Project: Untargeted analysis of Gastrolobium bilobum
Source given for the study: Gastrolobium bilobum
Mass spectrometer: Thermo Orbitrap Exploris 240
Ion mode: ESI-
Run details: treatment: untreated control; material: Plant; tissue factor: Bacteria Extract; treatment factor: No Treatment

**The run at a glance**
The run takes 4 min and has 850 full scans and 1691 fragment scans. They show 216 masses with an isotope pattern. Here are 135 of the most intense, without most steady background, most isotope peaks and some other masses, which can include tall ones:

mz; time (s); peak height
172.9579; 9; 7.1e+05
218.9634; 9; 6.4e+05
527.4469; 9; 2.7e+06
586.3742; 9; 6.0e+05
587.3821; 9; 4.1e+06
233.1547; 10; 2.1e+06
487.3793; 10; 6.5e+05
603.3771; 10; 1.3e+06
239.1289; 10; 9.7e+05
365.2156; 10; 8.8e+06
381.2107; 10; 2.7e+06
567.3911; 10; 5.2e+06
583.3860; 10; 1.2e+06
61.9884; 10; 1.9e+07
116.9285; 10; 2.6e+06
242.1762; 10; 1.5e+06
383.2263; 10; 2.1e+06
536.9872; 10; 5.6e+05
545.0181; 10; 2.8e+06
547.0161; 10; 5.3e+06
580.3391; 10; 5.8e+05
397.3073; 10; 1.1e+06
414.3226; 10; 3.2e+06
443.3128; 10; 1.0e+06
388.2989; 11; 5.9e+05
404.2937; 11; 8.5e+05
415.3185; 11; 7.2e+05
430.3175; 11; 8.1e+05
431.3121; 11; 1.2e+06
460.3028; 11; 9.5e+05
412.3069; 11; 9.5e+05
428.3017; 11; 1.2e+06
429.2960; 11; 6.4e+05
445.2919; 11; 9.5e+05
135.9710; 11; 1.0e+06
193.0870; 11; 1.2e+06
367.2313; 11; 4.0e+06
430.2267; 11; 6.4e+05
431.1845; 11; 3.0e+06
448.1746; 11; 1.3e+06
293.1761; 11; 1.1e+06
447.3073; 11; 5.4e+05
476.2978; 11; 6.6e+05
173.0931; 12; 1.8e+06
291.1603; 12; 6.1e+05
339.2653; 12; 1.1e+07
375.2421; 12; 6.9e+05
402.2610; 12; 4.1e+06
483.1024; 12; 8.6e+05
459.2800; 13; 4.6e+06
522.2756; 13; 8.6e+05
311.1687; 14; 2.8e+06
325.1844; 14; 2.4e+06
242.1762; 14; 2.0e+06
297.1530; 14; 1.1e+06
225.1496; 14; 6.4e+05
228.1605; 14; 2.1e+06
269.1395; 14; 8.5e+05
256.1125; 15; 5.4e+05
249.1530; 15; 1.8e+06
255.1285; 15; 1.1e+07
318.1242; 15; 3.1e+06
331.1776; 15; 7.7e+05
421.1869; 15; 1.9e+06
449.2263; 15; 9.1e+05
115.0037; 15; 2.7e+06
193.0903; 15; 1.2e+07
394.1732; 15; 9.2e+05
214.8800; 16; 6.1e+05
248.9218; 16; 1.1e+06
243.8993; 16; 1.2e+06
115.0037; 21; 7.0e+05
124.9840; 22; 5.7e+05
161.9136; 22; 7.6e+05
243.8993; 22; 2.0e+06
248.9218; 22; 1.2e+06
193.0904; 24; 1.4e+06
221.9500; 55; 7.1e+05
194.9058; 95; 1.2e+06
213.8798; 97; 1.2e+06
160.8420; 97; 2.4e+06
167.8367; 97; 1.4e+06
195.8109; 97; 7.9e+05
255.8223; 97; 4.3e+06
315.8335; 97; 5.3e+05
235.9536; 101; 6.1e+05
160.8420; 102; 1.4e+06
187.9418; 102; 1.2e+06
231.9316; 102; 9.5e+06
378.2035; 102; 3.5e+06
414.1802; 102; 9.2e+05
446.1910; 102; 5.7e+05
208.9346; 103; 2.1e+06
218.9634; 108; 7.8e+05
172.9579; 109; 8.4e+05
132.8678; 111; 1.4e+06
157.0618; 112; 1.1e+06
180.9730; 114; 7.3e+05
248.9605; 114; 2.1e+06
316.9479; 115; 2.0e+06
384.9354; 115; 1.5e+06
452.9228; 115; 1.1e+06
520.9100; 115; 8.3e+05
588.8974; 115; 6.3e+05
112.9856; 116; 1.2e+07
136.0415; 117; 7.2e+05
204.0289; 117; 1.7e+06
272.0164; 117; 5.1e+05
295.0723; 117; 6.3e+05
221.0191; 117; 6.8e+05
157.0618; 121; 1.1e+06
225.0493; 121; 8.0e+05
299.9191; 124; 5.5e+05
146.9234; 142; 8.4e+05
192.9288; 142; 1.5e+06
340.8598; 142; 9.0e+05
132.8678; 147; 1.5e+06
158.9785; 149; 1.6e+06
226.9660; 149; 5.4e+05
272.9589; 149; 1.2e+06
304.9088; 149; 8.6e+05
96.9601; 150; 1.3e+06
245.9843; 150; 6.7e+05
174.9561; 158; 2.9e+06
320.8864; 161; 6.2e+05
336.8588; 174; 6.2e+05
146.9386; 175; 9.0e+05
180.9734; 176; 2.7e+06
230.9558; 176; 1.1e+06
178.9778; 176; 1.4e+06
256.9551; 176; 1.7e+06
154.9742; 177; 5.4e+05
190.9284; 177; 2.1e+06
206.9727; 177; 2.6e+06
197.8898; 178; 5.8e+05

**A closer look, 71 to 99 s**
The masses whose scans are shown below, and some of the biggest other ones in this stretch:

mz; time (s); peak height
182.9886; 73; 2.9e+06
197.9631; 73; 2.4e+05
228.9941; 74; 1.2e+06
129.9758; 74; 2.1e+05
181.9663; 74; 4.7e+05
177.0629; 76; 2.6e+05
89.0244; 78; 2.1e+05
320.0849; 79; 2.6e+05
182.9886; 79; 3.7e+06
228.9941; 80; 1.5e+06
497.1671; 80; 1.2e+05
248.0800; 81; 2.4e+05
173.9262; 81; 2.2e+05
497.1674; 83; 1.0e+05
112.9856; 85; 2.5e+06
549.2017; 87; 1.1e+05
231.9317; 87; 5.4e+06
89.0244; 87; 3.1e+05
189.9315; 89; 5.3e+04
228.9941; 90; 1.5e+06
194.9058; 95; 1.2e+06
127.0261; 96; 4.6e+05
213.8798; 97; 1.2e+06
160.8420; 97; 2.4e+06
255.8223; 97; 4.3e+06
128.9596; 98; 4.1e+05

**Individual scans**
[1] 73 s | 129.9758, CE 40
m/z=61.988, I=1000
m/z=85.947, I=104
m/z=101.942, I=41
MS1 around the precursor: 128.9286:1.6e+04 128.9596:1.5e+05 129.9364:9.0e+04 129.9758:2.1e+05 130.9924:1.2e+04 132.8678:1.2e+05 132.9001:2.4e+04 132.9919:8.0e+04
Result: Reads as salt cluster ion (CHNO5Na-).

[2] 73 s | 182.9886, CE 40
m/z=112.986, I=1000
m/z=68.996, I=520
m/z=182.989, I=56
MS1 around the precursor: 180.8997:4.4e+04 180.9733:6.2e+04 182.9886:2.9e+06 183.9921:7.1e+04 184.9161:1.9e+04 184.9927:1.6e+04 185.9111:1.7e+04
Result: Composition C3HF6O2-; not identified further.
Fragment ions:
- 68.996 CF3-
- 112.986 C2F3O2-
- 182.989 precursor

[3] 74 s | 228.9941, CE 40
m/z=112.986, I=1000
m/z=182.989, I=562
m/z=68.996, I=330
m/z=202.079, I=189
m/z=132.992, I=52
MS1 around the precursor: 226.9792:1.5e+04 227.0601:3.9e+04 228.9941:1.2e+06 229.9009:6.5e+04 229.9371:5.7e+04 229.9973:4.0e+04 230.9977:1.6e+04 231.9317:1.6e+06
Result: Composition C4H3F6O4-; not identified further.
Fragment ions:
- 68.996 CF3-
- 112.986 C2F3O2-
- 132.992 C2HF4O2-
- 182.989 C3HF6O2-

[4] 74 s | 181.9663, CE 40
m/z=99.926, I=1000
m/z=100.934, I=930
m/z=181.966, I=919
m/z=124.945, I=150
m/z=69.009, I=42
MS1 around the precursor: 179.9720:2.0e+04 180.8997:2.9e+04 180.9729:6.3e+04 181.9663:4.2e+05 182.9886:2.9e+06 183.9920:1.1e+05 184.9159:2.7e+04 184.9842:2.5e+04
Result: Reads as inorganic or metal-containing ion.

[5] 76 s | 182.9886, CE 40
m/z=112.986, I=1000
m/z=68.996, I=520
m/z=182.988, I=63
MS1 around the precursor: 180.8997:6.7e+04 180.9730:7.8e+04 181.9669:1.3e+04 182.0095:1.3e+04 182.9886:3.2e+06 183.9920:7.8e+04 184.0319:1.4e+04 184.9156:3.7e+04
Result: Composition C3HF6O2-; not identified further.
Fragment ions:
- 68.996 CF3-
- 112.986 C2F3O2-
- 182.988 precursor

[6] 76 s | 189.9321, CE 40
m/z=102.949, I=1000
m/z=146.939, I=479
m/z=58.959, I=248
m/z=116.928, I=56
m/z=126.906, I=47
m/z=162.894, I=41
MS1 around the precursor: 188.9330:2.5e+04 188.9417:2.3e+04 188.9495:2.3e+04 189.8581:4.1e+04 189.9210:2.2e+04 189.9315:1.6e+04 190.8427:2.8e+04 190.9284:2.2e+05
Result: Reads as inorganic or metal-containing ion. The spectrum may be mixed.

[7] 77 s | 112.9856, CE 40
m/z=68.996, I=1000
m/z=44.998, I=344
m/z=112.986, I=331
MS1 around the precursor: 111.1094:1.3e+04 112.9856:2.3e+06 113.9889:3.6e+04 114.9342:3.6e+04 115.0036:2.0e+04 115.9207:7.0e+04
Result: Composition C2F3O2-; not identified further. May be an in-source fragment.
Fragment ions:
- 68.996 CF3-
- 112.986 precursor

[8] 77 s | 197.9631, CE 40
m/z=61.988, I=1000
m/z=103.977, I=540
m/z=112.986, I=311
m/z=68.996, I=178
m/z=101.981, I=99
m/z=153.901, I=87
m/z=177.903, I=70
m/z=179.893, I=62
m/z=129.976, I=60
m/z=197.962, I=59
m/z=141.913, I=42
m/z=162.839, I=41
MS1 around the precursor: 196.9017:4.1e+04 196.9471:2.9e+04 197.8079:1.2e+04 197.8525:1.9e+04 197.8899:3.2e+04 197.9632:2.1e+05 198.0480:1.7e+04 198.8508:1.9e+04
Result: Reads as salt cluster ion (C2NO5F3Na-).

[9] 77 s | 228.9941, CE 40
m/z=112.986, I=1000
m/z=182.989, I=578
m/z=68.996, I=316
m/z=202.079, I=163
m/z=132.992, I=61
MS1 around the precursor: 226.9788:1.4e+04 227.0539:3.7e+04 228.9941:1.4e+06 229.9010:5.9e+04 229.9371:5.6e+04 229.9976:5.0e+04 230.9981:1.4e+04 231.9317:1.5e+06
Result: Composition C4H3F6O4-; not identified further.
Fragment ions:
- 68.996 CF3-
- 112.986 C2F3O2-
- 132.992 C2HF4O2-
- 182.989 C3HF6O2-

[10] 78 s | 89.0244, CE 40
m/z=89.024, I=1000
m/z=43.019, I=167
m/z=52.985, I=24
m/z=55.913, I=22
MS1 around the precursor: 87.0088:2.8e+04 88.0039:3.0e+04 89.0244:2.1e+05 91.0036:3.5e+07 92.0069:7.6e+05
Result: Composition C3H5O3-; not identified further.
Fragment ions:
- 43.019 C2H3O-
- 89.024 precursor

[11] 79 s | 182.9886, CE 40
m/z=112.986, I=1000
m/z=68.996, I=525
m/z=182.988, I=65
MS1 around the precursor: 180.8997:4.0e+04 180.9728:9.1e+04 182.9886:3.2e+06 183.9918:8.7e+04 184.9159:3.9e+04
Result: Composition C3HF6O2-; not identified further.
Fragment ions:
- 68.996 CF3-
- 112.986 C2F3O2-
- 182.988 precursor

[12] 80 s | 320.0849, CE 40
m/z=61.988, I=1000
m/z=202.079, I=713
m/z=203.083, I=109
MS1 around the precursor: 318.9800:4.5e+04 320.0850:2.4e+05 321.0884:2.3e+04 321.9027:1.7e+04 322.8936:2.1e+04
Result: Tentative formulas, best first: C15H12F2N3O3- 0.17; C16H16FNO3P- 0.09. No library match.

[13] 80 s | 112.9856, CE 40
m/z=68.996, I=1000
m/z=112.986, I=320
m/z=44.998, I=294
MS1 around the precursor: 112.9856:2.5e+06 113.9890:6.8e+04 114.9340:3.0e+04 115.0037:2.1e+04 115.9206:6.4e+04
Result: Composition C2F3O2-; not identified further. May be an in-source fragment.
Fragment ions:
- 68.996 CF3-
- 112.986 precursor

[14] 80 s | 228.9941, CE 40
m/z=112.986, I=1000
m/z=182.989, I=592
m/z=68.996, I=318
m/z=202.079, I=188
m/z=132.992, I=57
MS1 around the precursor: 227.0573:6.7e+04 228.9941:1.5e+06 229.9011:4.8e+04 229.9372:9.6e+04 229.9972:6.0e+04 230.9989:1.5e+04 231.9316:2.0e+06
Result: Composition C4H3F6O4-; not identified further.
Fragment ions:
- 68.996 CF3-
- 112.986 C2F3O2-
- 132.992 C2HF4O2-
- 182.989 C3HF6O2-

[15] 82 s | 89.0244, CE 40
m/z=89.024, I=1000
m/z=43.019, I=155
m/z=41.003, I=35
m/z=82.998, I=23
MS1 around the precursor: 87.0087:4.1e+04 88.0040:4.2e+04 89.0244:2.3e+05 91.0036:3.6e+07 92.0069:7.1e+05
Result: Composition C3H5O3-; not identified further.
Fragment ions:
- 41.003 C2HO-
- 43.019 C2H3O-
- 89.024 precursor

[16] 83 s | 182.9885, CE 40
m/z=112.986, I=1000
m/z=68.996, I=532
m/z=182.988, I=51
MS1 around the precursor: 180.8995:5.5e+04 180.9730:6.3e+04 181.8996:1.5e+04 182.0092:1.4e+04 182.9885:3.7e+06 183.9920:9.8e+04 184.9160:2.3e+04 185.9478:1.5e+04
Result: Composition C3HF6O2-; not identified further.
Fragment ions:
- 68.996 CF3-
- 112.986 C2F3O2-
- 182.988 precursor

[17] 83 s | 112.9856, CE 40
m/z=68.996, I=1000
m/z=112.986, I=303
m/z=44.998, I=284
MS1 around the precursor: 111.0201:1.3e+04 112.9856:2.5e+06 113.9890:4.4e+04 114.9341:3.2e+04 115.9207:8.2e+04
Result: Composition C2F3O2-; not identified further. May be an in-source fragment.
Fragment ions:
- 68.996 CF3-
- 112.986 precursor

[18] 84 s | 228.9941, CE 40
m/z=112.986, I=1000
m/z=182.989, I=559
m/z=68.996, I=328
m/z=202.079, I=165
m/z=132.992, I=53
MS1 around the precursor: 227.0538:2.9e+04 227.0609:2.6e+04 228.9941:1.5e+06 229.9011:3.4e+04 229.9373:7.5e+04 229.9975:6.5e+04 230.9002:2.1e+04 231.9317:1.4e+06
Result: Composition C4H3F6O4-; not identified further.
Fragment ions:
- 68.996 CF3-
- 112.986 C2F3O2-
- 132.992 C2HF4O2-
- 182.989 C3HF6O2-

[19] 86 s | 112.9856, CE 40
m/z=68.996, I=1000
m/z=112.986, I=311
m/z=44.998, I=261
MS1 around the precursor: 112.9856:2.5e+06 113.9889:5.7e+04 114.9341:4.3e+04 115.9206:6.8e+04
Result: Composition C2F3O2-; not identified further. May be an in-source fragment.
Fragment ions:
- 68.996 CF3-
- 112.986 precursor

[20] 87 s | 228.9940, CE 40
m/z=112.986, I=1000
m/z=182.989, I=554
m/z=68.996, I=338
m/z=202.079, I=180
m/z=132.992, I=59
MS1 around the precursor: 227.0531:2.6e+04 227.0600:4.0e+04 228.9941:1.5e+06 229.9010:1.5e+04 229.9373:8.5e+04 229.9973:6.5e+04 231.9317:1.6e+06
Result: Composition C4H3F6O4-; not identified further.
Fragment ions:
- 68.996 CF3-
- 112.986 C2F3O2-
- 132.992 C2HF4O2-
- 182.989 C3HF6O2-

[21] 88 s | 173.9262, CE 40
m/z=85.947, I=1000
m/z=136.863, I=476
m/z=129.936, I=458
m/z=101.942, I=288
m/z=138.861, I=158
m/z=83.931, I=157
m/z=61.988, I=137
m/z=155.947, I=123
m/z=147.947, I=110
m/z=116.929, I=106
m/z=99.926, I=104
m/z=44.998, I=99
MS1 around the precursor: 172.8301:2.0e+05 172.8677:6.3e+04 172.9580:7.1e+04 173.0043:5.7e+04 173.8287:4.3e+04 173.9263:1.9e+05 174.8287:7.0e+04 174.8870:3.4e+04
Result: Reads as inorganic or metal-containing ion.

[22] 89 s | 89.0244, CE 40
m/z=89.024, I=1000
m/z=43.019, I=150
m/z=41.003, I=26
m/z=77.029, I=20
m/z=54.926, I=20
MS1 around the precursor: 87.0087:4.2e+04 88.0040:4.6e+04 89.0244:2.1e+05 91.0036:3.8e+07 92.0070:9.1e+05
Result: Composition C3H5O3-; not identified further.
Fragment ions:
- 41.003 C2HO-
- 43.019 C2H3O-
- 89.024 precursor

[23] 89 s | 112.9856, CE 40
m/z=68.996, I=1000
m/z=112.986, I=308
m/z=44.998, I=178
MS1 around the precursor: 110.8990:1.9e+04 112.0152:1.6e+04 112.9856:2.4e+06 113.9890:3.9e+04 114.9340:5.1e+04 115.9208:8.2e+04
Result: Composition C2F3O2-; not identified further. May be an in-source fragment.
Fragment ions:
- 68.996 CF3-
- 112.986 precursor

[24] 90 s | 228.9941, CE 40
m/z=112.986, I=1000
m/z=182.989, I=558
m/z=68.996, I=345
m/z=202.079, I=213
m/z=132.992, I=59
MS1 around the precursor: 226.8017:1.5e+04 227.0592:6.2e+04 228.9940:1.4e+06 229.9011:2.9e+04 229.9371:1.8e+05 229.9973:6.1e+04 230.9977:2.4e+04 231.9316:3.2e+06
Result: Composition C4H3F6O4-; not identified further.
Fragment ions:
- 68.996 CF3-
- 112.986 C2F3O2-
- 132.992 C2HF4O2-
- 182.989 C3HF6O2-

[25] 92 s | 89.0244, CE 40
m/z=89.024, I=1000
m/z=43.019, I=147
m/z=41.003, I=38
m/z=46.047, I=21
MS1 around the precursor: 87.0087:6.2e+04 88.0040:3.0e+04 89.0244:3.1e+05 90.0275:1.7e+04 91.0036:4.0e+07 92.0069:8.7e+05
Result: Composition C3H5O3-; not identified further.
Fragment ions:
- 41.003 C2HO-
- 43.019 C2H3O-
- 89.024 precursor

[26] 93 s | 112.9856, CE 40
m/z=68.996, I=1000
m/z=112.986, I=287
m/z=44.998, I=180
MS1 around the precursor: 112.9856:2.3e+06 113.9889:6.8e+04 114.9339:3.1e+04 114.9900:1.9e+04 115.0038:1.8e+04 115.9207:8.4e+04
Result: Composition C2F3O2-; not identified further. Likely class: Carboxylic acids and derivatives. May be an in-source fragment.
Fragment ions:
- 68.996 CF3-
- 112.986 precursor

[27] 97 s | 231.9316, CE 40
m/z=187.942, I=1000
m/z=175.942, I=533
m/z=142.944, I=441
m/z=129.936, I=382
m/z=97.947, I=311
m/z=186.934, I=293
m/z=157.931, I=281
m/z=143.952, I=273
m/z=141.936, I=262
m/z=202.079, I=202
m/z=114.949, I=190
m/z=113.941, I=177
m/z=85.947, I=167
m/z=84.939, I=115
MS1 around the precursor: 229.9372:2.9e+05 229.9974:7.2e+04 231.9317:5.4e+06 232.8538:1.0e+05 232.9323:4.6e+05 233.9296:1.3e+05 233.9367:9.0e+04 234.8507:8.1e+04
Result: Reads as inorganic or metal-containing ion.

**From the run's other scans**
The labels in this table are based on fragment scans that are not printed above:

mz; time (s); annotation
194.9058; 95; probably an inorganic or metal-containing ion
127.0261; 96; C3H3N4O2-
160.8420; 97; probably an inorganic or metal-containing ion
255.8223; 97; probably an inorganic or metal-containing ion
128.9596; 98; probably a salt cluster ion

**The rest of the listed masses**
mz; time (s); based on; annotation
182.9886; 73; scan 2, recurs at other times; C3HF6O2- (perhaps background, or a peak's tail)
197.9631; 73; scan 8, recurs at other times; probably a salt cluster ion (perhaps background, or a peak's tail)
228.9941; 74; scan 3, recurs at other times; C4H3F6O4- (perhaps background, or a peak's tail)
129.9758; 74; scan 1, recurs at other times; probably a salt cluster ion (perhaps background, or a peak's tail)
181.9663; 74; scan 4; probably an inorganic or metal-containing ion
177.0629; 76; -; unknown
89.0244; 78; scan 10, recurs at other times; C3H5O3- (perhaps background, or a peak's tail)
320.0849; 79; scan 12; unknown
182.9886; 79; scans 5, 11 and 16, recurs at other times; C3HF6O2- (perhaps background, or a peak's tail)
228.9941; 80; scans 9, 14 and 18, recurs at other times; C4H3F6O4- (perhaps background, or a peak's tail)
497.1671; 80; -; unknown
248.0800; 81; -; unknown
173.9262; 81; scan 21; probably an inorganic or metal-containing ion
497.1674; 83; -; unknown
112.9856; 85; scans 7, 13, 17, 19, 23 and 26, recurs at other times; C2F3O2- (perhaps background, or a peak's tail)
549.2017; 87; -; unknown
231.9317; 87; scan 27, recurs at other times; probably an inorganic or metal-containing ion (perhaps background, or a peak's tail)
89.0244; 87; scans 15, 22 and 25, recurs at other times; C3H5O3- (perhaps background, or a peak's tail)
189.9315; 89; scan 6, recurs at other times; probably an inorganic or metal-containing ion (perhaps background, or a peak's tail)
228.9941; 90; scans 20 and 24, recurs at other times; C4H3F6O4- (perhaps background, or a peak's tail)
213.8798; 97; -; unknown